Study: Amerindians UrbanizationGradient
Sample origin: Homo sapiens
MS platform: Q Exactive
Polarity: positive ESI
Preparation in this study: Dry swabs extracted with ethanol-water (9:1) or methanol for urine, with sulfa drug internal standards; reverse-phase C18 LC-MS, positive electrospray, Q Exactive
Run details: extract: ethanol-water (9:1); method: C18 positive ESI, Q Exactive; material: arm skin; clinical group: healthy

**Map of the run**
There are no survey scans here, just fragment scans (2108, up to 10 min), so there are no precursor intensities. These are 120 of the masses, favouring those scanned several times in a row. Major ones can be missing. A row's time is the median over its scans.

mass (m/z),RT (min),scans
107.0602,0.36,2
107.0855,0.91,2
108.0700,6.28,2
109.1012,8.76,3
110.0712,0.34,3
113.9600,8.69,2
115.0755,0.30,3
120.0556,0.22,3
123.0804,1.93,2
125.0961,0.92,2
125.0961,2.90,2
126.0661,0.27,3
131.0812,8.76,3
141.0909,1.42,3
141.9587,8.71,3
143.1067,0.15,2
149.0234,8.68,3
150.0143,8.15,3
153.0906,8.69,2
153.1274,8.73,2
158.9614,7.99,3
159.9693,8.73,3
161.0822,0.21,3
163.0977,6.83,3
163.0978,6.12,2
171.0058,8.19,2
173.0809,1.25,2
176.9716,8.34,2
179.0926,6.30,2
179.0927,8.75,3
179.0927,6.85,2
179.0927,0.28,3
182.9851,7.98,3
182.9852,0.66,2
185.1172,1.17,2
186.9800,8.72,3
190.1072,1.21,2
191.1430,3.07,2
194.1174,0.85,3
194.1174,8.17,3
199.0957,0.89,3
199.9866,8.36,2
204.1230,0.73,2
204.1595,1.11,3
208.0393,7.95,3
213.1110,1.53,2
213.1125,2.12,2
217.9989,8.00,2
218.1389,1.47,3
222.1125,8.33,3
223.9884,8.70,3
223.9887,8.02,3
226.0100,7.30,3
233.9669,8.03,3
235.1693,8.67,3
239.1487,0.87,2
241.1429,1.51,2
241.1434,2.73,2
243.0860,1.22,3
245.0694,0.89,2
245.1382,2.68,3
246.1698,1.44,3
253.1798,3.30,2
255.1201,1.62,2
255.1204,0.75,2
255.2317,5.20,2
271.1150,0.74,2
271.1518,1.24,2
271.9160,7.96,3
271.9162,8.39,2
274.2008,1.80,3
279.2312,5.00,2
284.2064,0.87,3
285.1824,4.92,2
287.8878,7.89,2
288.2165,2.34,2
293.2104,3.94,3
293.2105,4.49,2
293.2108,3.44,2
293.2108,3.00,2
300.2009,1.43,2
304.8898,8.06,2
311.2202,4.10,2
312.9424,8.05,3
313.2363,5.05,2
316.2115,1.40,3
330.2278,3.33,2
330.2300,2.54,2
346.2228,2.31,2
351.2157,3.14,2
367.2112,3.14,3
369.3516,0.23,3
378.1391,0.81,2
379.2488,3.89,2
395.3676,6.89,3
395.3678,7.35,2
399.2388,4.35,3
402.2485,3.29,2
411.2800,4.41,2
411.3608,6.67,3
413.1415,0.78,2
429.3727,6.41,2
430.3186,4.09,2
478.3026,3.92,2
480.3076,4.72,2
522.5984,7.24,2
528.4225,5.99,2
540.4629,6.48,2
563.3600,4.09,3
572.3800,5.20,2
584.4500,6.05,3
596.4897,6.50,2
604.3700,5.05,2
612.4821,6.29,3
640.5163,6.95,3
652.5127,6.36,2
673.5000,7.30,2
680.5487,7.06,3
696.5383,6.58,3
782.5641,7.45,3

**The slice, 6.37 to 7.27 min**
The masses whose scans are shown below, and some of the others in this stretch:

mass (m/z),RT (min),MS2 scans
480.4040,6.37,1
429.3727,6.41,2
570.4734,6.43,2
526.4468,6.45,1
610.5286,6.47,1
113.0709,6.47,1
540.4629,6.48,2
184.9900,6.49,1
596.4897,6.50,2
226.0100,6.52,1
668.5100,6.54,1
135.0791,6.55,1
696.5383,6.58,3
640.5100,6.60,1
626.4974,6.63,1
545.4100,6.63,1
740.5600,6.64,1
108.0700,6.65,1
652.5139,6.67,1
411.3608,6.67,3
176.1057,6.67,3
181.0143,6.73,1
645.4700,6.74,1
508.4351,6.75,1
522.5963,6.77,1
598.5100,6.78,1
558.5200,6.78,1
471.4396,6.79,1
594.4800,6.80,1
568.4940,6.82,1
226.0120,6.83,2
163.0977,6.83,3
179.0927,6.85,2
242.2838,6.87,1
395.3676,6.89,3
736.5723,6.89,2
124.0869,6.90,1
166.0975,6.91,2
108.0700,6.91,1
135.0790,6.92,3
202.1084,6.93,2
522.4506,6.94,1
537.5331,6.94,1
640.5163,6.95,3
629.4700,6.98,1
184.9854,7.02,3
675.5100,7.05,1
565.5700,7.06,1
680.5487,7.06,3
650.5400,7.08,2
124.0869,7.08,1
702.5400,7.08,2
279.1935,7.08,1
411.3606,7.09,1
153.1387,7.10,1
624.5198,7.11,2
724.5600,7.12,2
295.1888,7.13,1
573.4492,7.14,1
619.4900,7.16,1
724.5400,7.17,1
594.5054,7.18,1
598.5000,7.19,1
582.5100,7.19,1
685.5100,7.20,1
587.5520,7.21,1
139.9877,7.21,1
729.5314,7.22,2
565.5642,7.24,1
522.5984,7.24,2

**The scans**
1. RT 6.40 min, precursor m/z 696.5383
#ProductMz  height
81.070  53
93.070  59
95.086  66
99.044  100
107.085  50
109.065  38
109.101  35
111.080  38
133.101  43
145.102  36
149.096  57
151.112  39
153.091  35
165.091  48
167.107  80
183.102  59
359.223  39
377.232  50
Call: Ion formula probably C40H74NO8+. A better scan would help confirm this. Estimated probability 0.70.
Peaks:
377.232 = C22H33O5+
359.223 = C22H31O4+
183.102 = C10H15O3+
167.107 = C10H15O2+
165.091 = C10H13O2+
153.091 = C9H13O2+
151.112 = C10H15O+
149.096 = C10H13O+
145.102 = C11H13+
111.080 = C7H11O+
109.101 = C8H13+
109.065 = C7H9O+
107.085 = C8H11+
99.044 = C5H7O2+
95.086 = C7H11+
93.070 = C7H9+
81.070 = C6H9+

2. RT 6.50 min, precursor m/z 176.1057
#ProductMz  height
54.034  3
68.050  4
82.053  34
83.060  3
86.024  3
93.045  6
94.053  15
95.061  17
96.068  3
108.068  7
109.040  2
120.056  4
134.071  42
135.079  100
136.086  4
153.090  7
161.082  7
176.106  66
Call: Unassigned.

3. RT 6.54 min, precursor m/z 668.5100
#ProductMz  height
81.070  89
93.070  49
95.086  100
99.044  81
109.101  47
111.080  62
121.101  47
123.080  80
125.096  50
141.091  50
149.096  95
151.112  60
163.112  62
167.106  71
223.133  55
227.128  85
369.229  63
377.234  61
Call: Likely formula C38H66O8 ([M+NH4]+, ion C38H70NO8+). Estimated probability 0.74.
Peaks:
369.229 = C20H33O6+
227.128 = C12H19O4+
223.133 = C13H19O3+
167.106 = C10H15O2+
163.112 = C11H15O+
151.112 = C10H15O+
149.096 = C10H13O+
141.091 = C8H13O2+
111.080 = C7H11O+
109.101 = C8H13+
99.044 = C5H7O2+
95.086 = C7H11+
93.070 = C7H9+
81.070 = C6H9+

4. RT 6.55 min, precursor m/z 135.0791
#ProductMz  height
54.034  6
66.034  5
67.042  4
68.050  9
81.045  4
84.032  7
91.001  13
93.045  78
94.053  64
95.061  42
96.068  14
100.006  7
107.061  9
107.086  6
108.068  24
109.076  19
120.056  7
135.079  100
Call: Precursor loses HCN to 108.068. Fragments with one fitting formula: 107.086 C8H11+, 107.061 C6H7N2+, 95.061 C5H7N2+, 93.045 C5H5N2+, 68.050 C4H6N+, 66.034 C4H4N+.

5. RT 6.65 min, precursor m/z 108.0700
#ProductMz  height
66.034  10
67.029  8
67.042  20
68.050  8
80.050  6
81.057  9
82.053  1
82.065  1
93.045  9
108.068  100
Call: Fragments with one fitting formula: 93.045 C5H5N2+, 80.050 C5H6N+, 68.050 C4H6N+, 67.029 C3H3N2+, 66.034 C4H4N+.

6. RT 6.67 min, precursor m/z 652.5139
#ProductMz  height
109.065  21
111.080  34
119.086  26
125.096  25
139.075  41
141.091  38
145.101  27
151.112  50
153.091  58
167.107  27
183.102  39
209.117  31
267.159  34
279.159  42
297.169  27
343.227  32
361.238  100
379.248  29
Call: Likely formula C38H66O7 ([M+NH4]+, ion C38H70NO7+). Estimated probability 0.72.
Peaks:
379.248 = C22H35O5+
343.227 = C22H31O3+
297.169 = C16H25O5+
279.159 = C16H23O4+
267.159 = C15H23O4+
209.117 = C12H17O3+
183.102 = C10H15O3+
167.107 = C10H15O2+
153.091 = C9H13O2+
151.112 = C10H15O+
145.101 = C11H13+
141.091 = C8H13O2+
139.075 = C8H11O2+
119.086 = C9H11+
111.080 = C7H11O+
109.065 = C7H9O+

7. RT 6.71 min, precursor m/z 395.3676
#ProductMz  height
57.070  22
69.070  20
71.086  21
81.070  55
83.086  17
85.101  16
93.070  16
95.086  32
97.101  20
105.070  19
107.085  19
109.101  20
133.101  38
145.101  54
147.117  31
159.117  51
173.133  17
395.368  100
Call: Likely formula C29H50O2 ([M+H-2H2O]+, ion C29H47+). Estimated probability 0.86. Class: Steroids and steroid derivatives.
Peaks:
395.368 = C29H47+ (precursor)
173.133 = C13H17+
159.117 = C12H15+
147.117 = C11H15+
145.101 = C11H13+
109.101 = C8H13+
107.085 = C8H11+
105.070 = C8H9+
97.101 = C7H13+
95.086 = C7H11+
93.070 = C7H9+
85.101 = C6H13+
83.086 = C6H11+
81.070 = C6H9+
71.086 = C5H11+
69.070 = C5H9+
57.070 = C4H9+

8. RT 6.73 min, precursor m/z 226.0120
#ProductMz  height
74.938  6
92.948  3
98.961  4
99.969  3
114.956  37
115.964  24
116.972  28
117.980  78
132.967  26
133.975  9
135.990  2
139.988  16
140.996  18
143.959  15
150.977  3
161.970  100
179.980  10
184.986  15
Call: Reads as inorganic or metal-containing ion. Estimated probability 0.80.

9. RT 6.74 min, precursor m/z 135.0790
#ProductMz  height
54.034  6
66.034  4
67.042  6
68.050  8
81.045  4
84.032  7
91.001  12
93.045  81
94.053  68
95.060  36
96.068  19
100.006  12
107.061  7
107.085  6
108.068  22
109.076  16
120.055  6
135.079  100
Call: Precursor loses HCN to 108.068. Fragments with one fitting formula: 120.055 C6H6N3+, 107.085 C8H11+, 107.061 C6H7N2+, 95.060 C5H7N2+, 93.045 C5H5N2+, 81.045 C4H5N2+, 68.050 C4H6N+, 66.034 C4H4N+.

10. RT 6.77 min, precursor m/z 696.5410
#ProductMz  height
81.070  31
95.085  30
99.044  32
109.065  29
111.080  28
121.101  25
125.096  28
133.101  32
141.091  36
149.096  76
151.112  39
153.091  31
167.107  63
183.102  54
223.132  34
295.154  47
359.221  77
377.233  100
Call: Formula candidates: C40H74NO8+ 0.86. Top candidate: [M+H]+ of C40H73NO8. Assuming C40H74NO8+: assigned ions: 377.233 C22H33O5+, 359.221 C22H31O4+, 295.154 C16H23O5+, 223.132 C13H19O3+, 183.102 C10H15O3+, 167.107 C10H15O2+, 153.091 C9H13O2+, 151.112 C10H15O+, 149.096 C10H13O+, 141.091 C8H13O2+, 111.080 C7H11O+, 109.065 C7H9O+, 99.044 C5H7O2+, 95.085 C7H11+, 81.070 C6H9+.

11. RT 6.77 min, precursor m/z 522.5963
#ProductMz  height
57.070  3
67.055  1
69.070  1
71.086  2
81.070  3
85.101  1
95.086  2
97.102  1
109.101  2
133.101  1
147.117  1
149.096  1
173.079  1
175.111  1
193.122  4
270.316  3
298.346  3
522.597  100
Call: The ion is C36H76N+.

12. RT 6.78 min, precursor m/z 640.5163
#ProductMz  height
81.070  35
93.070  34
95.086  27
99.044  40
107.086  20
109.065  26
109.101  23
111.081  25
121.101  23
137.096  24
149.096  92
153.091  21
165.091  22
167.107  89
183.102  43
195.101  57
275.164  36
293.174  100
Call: Ion formula probably C37H70NO7+. A better scan would help confirm this. Estimated probability 0.63.
Peaks:
293.174 = C17H25O4+
275.164 = C17H23O3+
195.101 = C11H15O3+
183.102 = C10H15O3+
167.107 = C10H15O2+
165.091 = C10H13O2+
153.091 = C9H13O2+
149.096 = C10H13O+
137.096 = C9H13O+
111.081 = C7H11O+
109.101 = C8H13+
109.065 = C7H9O+
107.086 = C8H11+
99.044 = C5H7O2+
95.086 = C7H11+
93.070 = C7H9+
81.070 = C6H9+

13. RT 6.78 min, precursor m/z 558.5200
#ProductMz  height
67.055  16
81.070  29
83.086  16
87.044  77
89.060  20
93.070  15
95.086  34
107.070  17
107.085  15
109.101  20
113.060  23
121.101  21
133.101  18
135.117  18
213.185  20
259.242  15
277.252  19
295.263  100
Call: Formula candidates: C32H68N3O4+ 0.11. Fragments with one fitting formula: 135.117 C10H15+, 109.101 C8H13+, 107.085 C8H11+, 107.070 C4H11O3+, 95.086 C7H11+, 93.070 C7H9+, 89.060 C4H9O2+, 87.044 C4H7O2+, 83.086 C6H11+, 81.070 C6H9+, 67.055 C5H7+. Commonly read as 89.060 (polyethylene glycol unit), though other structures fit.

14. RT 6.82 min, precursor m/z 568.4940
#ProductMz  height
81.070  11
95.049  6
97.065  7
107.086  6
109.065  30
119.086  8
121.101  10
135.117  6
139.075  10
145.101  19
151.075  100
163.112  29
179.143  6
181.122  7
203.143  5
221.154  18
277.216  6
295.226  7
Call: Formula candidates: C34H66NO5+ 0.89. Top candidate: [M+NH4]+ of C34H62O5. Assuming C34H66NO5+: assigned ions: 295.226 C18H31O3+, 277.216 C18H29O2+, 221.154 C14H21O2+, 203.143 C14H19O+, 181.122 C11H17O2+, 179.143 C12H19O+, 163.112 C11H15O+, 151.075 C9H11O2+, 145.101 C11H13+, 139.075 C8H11O2+, 135.117 C10H15+, 119.086 C9H11+, 109.065 C7H9O+, 107.086 C8H11+, 97.065 C6H9O+, 95.049 C6H7O+, 81.070 C6H9+.

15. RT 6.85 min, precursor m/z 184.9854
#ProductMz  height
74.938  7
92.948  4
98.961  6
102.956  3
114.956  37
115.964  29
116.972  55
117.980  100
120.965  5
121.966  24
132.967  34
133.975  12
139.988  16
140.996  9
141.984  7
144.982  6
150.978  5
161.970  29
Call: Reads as inorganic or metal-containing ion. Estimated probability 0.80.

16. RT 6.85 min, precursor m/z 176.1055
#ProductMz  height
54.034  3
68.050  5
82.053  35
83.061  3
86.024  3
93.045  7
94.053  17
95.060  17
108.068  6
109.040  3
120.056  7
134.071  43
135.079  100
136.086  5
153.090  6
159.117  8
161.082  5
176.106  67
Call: Ion formula probably C9H15NNaO+. Another ion of the same compound would help confirm this.

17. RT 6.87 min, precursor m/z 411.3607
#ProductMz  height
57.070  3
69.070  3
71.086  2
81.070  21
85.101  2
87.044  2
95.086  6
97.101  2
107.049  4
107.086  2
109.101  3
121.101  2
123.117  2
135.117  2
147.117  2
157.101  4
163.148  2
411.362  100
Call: Likely formula C29H46O ([M+H]+, ion C29H47O+). Estimated probability 0.81.
Peaks:
411.362 = C29H47O+ (precursor)
163.148 = C12H19+
157.101 = C12H13+
147.117 = C11H15+
135.117 = C10H15+
123.117 = C9H15+
109.101 = C8H13+
107.086 = C8H11+
107.049 = C7H7O+
97.101 = C7H13+
95.086 = C7H11+
85.101 = C6H13+
81.070 = C6H9+
71.086 = C5H11+
69.070 = C5H9+
57.070 = C4H9+
Possible structures (probability):
0.32 Stigmasta-3,5-dien-7-one, CCC(CCC(C)C1CCC2C3C(=O)C=C4C=CCCC4(C)C3CCC12C)C(C)C as [M+H]+
0.06 CCC(CCC(C)C1CCC2C3C(=O)C=C4CC(O)CCC4(C)C3CCC12C)C(C)C as [M+H-H2O]+
0.04 Stigmasta-4,6-dien-3-one, CCC(CCC(C)C1CCC2C3C=CC4=CC(=O)CCC4(C)C3CCC12C)C(C)C as [M+H]+
0.58 other

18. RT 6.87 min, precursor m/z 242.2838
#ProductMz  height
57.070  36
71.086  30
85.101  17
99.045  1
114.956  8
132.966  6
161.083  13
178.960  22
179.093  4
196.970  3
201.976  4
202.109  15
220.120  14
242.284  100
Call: The ion is C16H36N+.

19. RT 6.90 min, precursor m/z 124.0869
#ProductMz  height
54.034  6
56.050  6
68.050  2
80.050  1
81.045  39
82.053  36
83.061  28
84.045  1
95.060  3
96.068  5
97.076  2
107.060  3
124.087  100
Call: The ion is C6H10N3+. Estimated probability 1.00.
Peaks:
124.087 = C6H10N3+ (precursor)
107.060 = C6H7N2+
97.076 = C5H9N2+
95.060 = C5H7N2+
83.061 = C4H7N2+
81.045 = C4H5N2+
68.050 = C4H6N+
56.050 = C3H6N+
54.034 = C3H4N+

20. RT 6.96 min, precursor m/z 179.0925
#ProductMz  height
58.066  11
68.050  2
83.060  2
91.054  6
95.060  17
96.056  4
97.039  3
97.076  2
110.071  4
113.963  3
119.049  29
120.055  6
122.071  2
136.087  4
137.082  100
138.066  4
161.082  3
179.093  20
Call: The ion is C8H11N4O+. Estimated probability 0.99.
Peaks:
179.093 = C8H11N4O+ (precursor)
137.082 = C6H9N4+
136.087 = C7H10N3+
110.071 = C5H8N3+
95.060 = C5H7N2+
58.066 = C3H8N+

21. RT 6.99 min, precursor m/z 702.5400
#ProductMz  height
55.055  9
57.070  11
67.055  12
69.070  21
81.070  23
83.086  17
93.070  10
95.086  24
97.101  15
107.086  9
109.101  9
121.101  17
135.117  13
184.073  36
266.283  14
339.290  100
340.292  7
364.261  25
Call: The ion is C39H77NO7P+. Estimated probability 1.00.
Peaks:
364.261 = C18H39NO4P+
339.290 = C21H39O3+
266.283 = C18H36N+
184.073 = C5H15NO4P+
135.117 = C10H15+
109.101 = C8H13+
107.086 = C8H11+
97.101 = C7H13+
95.086 = C7H11+
93.070 = C7H9+
83.086 = C6H11+
81.070 = C6H9+
69.070 = C5H9+
67.055 = C5H7+
57.070 = C4H9+
55.055 = C4H7+

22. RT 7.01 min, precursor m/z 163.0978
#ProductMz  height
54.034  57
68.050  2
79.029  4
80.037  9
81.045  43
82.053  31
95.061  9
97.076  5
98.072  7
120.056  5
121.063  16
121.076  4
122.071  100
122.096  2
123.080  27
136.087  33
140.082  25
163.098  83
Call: The ion is C8H11N4+. Estimated probability 1.00.
Peaks:
163.098 = C8H11N4+ (precursor)
136.087 = C7H10N3+
122.071 = C6H8N3+
121.063 = C6H7N3+•
120.056 = C6H6N3+
98.072 = C4H8N3+
97.076 = C5H9N2+
95.061 = C5H7N2+
81.045 = C4H5N2+
79.029 = C4H3N2+
54.034 = C3H4N+

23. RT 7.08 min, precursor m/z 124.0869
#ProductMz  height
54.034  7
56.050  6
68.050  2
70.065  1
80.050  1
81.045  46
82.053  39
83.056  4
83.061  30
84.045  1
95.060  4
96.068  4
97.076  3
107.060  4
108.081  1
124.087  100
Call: The ion is C6H10N3+. Estimated probability 1.00.
Peaks:
124.087 = C6H10N3+ (precursor)
107.060 = C6H7N2+
97.076 = C5H9N2+
95.060 = C5H7N2+
83.061 = C4H7N2+
81.045 = C4H5N2+
68.050 = C4H6N+
56.050 = C3H6N+
54.034 = C3H4N+

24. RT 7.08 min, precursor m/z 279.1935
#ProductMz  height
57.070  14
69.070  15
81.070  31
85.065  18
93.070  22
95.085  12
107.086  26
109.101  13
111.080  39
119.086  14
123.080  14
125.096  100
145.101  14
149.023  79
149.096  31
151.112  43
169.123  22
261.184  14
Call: The ion is C17H27O3+. Estimated probability 1.00.
Peaks:
261.184 = C17H25O2+
169.123 = C10H17O2+
151.112 = C10H15O+
149.096 = C10H13O+
145.101 = C11H13+
119.086 = C9H11+
111.080 = C7H11O+
109.101 = C8H13+
107.086 = C8H11+
95.085 = C7H11+
93.070 = C7H9+
85.065 = C5H9O+
81.070 = C6H9+
69.070 = C5H9+
57.070 = C4H9+

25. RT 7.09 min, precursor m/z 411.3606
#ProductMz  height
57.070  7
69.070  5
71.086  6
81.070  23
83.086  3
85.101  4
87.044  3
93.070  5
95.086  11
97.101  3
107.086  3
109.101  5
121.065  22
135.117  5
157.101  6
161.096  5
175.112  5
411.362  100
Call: The ion is C29H47O+. Estimated probability 1.00.
Peaks:
411.362 = C29H47O+ (precursor)
175.112 = C12H15O+
161.096 = C11H13O+
157.101 = C12H13+
135.117 = C10H15+
121.065 = C8H9O+
109.101 = C8H13+
107.086 = C8H11+
97.101 = C7H13+
95.086 = C7H11+
93.070 = C7H9+
85.101 = C6H13+
83.086 = C6H11+
81.070 = C6H9+
71.086 = C5H11+
69.070 = C5H9+
57.070 = C4H9+

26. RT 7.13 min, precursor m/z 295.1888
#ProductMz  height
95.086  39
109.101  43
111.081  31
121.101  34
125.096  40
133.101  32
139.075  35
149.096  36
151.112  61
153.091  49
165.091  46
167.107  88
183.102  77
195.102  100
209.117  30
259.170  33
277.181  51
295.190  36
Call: The ion is C17H27O4+. Estimated probability 0.99.
Peaks:
295.190 = C17H27O4+ (precursor)
277.181 = C17H25O3+
259.170 = C17H23O2+
209.117 = C12H17O3+
195.102 = C11H15O3+
183.102 = C10H15O3+
167.107 = C10H15O2+
165.091 = C10H13O2+
153.091 = C9H13O2+
151.112 = C10H15O+
149.096 = C10H13O+
139.075 = C8H11O2+
111.081 = C7H11O+
109.101 = C8H13+
95.086 = C7H11+

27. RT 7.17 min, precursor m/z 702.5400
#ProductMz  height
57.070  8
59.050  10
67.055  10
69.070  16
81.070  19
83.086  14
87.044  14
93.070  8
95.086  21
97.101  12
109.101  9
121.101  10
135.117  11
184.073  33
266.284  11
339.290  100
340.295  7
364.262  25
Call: The ion is C39H77NO7P+. Estimated probability 1.00.
Peaks:
364.262 = C18H39NO4P+
339.290 = C21H39O3+
266.284 = C18H36N+
184.073 = C5H15NO4P+
135.117 = C10H15+
109.101 = C8H13+
97.101 = C7H13+
95.086 = C7H11+
93.070 = C7H9+
87.044 = C4H7O2+
83.086 = C6H11+
81.070 = C6H9+
69.070 = C5H9+
67.055 = C5H7+
59.050 = C3H7O+
57.070 = C4H9+

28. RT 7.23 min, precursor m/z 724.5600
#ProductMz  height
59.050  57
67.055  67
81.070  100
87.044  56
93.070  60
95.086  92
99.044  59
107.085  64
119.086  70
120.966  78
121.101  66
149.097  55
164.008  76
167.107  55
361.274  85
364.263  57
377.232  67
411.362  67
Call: Formula candidates: C40H80NNaO6P+ 0.19. Fragments with one fitting formula: 149.097 C10H13O+, 119.086 C9H11+, 107.085 C8H11+, 99.044 C5H7O2+, 95.086 C7H11+, 93.070 C7H9+, 87.044 C4H7O2+, 81.070 C6H9+, 67.055 C5H7+, 59.050 C3H7O+.

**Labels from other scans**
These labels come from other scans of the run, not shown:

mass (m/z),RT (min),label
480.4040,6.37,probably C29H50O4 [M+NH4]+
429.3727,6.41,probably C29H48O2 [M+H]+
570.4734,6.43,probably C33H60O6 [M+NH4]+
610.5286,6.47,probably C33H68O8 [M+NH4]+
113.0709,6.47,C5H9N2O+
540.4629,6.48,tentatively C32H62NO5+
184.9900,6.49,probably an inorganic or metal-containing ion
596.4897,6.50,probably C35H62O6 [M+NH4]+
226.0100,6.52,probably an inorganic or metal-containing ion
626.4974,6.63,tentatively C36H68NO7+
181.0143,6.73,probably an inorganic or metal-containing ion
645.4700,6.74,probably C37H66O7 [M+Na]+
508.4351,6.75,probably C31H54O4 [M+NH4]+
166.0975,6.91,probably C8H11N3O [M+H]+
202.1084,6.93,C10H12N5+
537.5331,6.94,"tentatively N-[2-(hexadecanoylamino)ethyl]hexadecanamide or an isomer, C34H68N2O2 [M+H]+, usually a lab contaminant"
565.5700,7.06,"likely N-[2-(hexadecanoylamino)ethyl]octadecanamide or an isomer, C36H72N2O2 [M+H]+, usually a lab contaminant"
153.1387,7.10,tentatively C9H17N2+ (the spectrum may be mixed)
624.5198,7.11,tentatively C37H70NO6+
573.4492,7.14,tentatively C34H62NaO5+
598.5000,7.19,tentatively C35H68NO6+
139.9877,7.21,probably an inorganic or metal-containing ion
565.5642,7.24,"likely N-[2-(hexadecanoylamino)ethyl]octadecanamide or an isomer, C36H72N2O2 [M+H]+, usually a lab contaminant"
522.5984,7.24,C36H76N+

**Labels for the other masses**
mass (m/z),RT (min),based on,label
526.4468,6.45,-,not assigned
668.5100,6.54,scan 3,probably C38H66O8 [M+NH4]+
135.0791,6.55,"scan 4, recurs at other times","not assigned (perhaps background, or a peak's tail)"
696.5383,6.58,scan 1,tentatively C40H74NO8+
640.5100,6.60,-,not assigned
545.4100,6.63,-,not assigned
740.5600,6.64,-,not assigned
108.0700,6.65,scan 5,not assigned
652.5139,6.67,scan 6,probably C38H66O7 [M+NH4]+
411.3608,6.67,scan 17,probably C29H46O [M+H]+
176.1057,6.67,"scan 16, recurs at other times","tentatively C9H15NNaO+ (perhaps background, or a peak's tail)"
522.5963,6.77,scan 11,probably C36H76N+
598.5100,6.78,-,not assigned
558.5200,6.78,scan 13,not assigned
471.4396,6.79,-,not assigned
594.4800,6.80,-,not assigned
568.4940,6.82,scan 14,not assigned
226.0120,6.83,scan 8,probably an inorganic or metal-containing ion
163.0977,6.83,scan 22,C8H11N4+
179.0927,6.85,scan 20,C8H11N4O+
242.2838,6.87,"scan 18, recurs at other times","probably C16H36N+ (perhaps background, or a peak's tail)"
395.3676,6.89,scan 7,probably C29H50O2 [M+H-2H2O]+
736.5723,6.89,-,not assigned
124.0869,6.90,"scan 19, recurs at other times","C6H10N3+ (perhaps background, or a peak's tail)"
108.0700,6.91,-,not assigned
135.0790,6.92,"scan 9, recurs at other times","not assigned (perhaps background, or a peak's tail)"
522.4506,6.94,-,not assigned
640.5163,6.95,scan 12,tentatively C37H70NO7+
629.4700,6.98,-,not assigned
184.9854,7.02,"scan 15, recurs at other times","probably an inorganic or metal-containing ion (perhaps background, or a peak's tail)"
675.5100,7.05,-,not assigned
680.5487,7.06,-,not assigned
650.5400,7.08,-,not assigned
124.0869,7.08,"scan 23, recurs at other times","C6H10N3+ (perhaps background, or a peak's tail)"
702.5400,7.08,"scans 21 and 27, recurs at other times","C39H77NO7P+ (perhaps background, or a peak's tail)"
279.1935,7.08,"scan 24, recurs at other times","C17H27O3+ (perhaps background, or a peak's tail)"
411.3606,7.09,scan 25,C29H47O+
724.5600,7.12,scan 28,not assigned
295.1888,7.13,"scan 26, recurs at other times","C17H27O4+ (perhaps background, or a peak's tail)"
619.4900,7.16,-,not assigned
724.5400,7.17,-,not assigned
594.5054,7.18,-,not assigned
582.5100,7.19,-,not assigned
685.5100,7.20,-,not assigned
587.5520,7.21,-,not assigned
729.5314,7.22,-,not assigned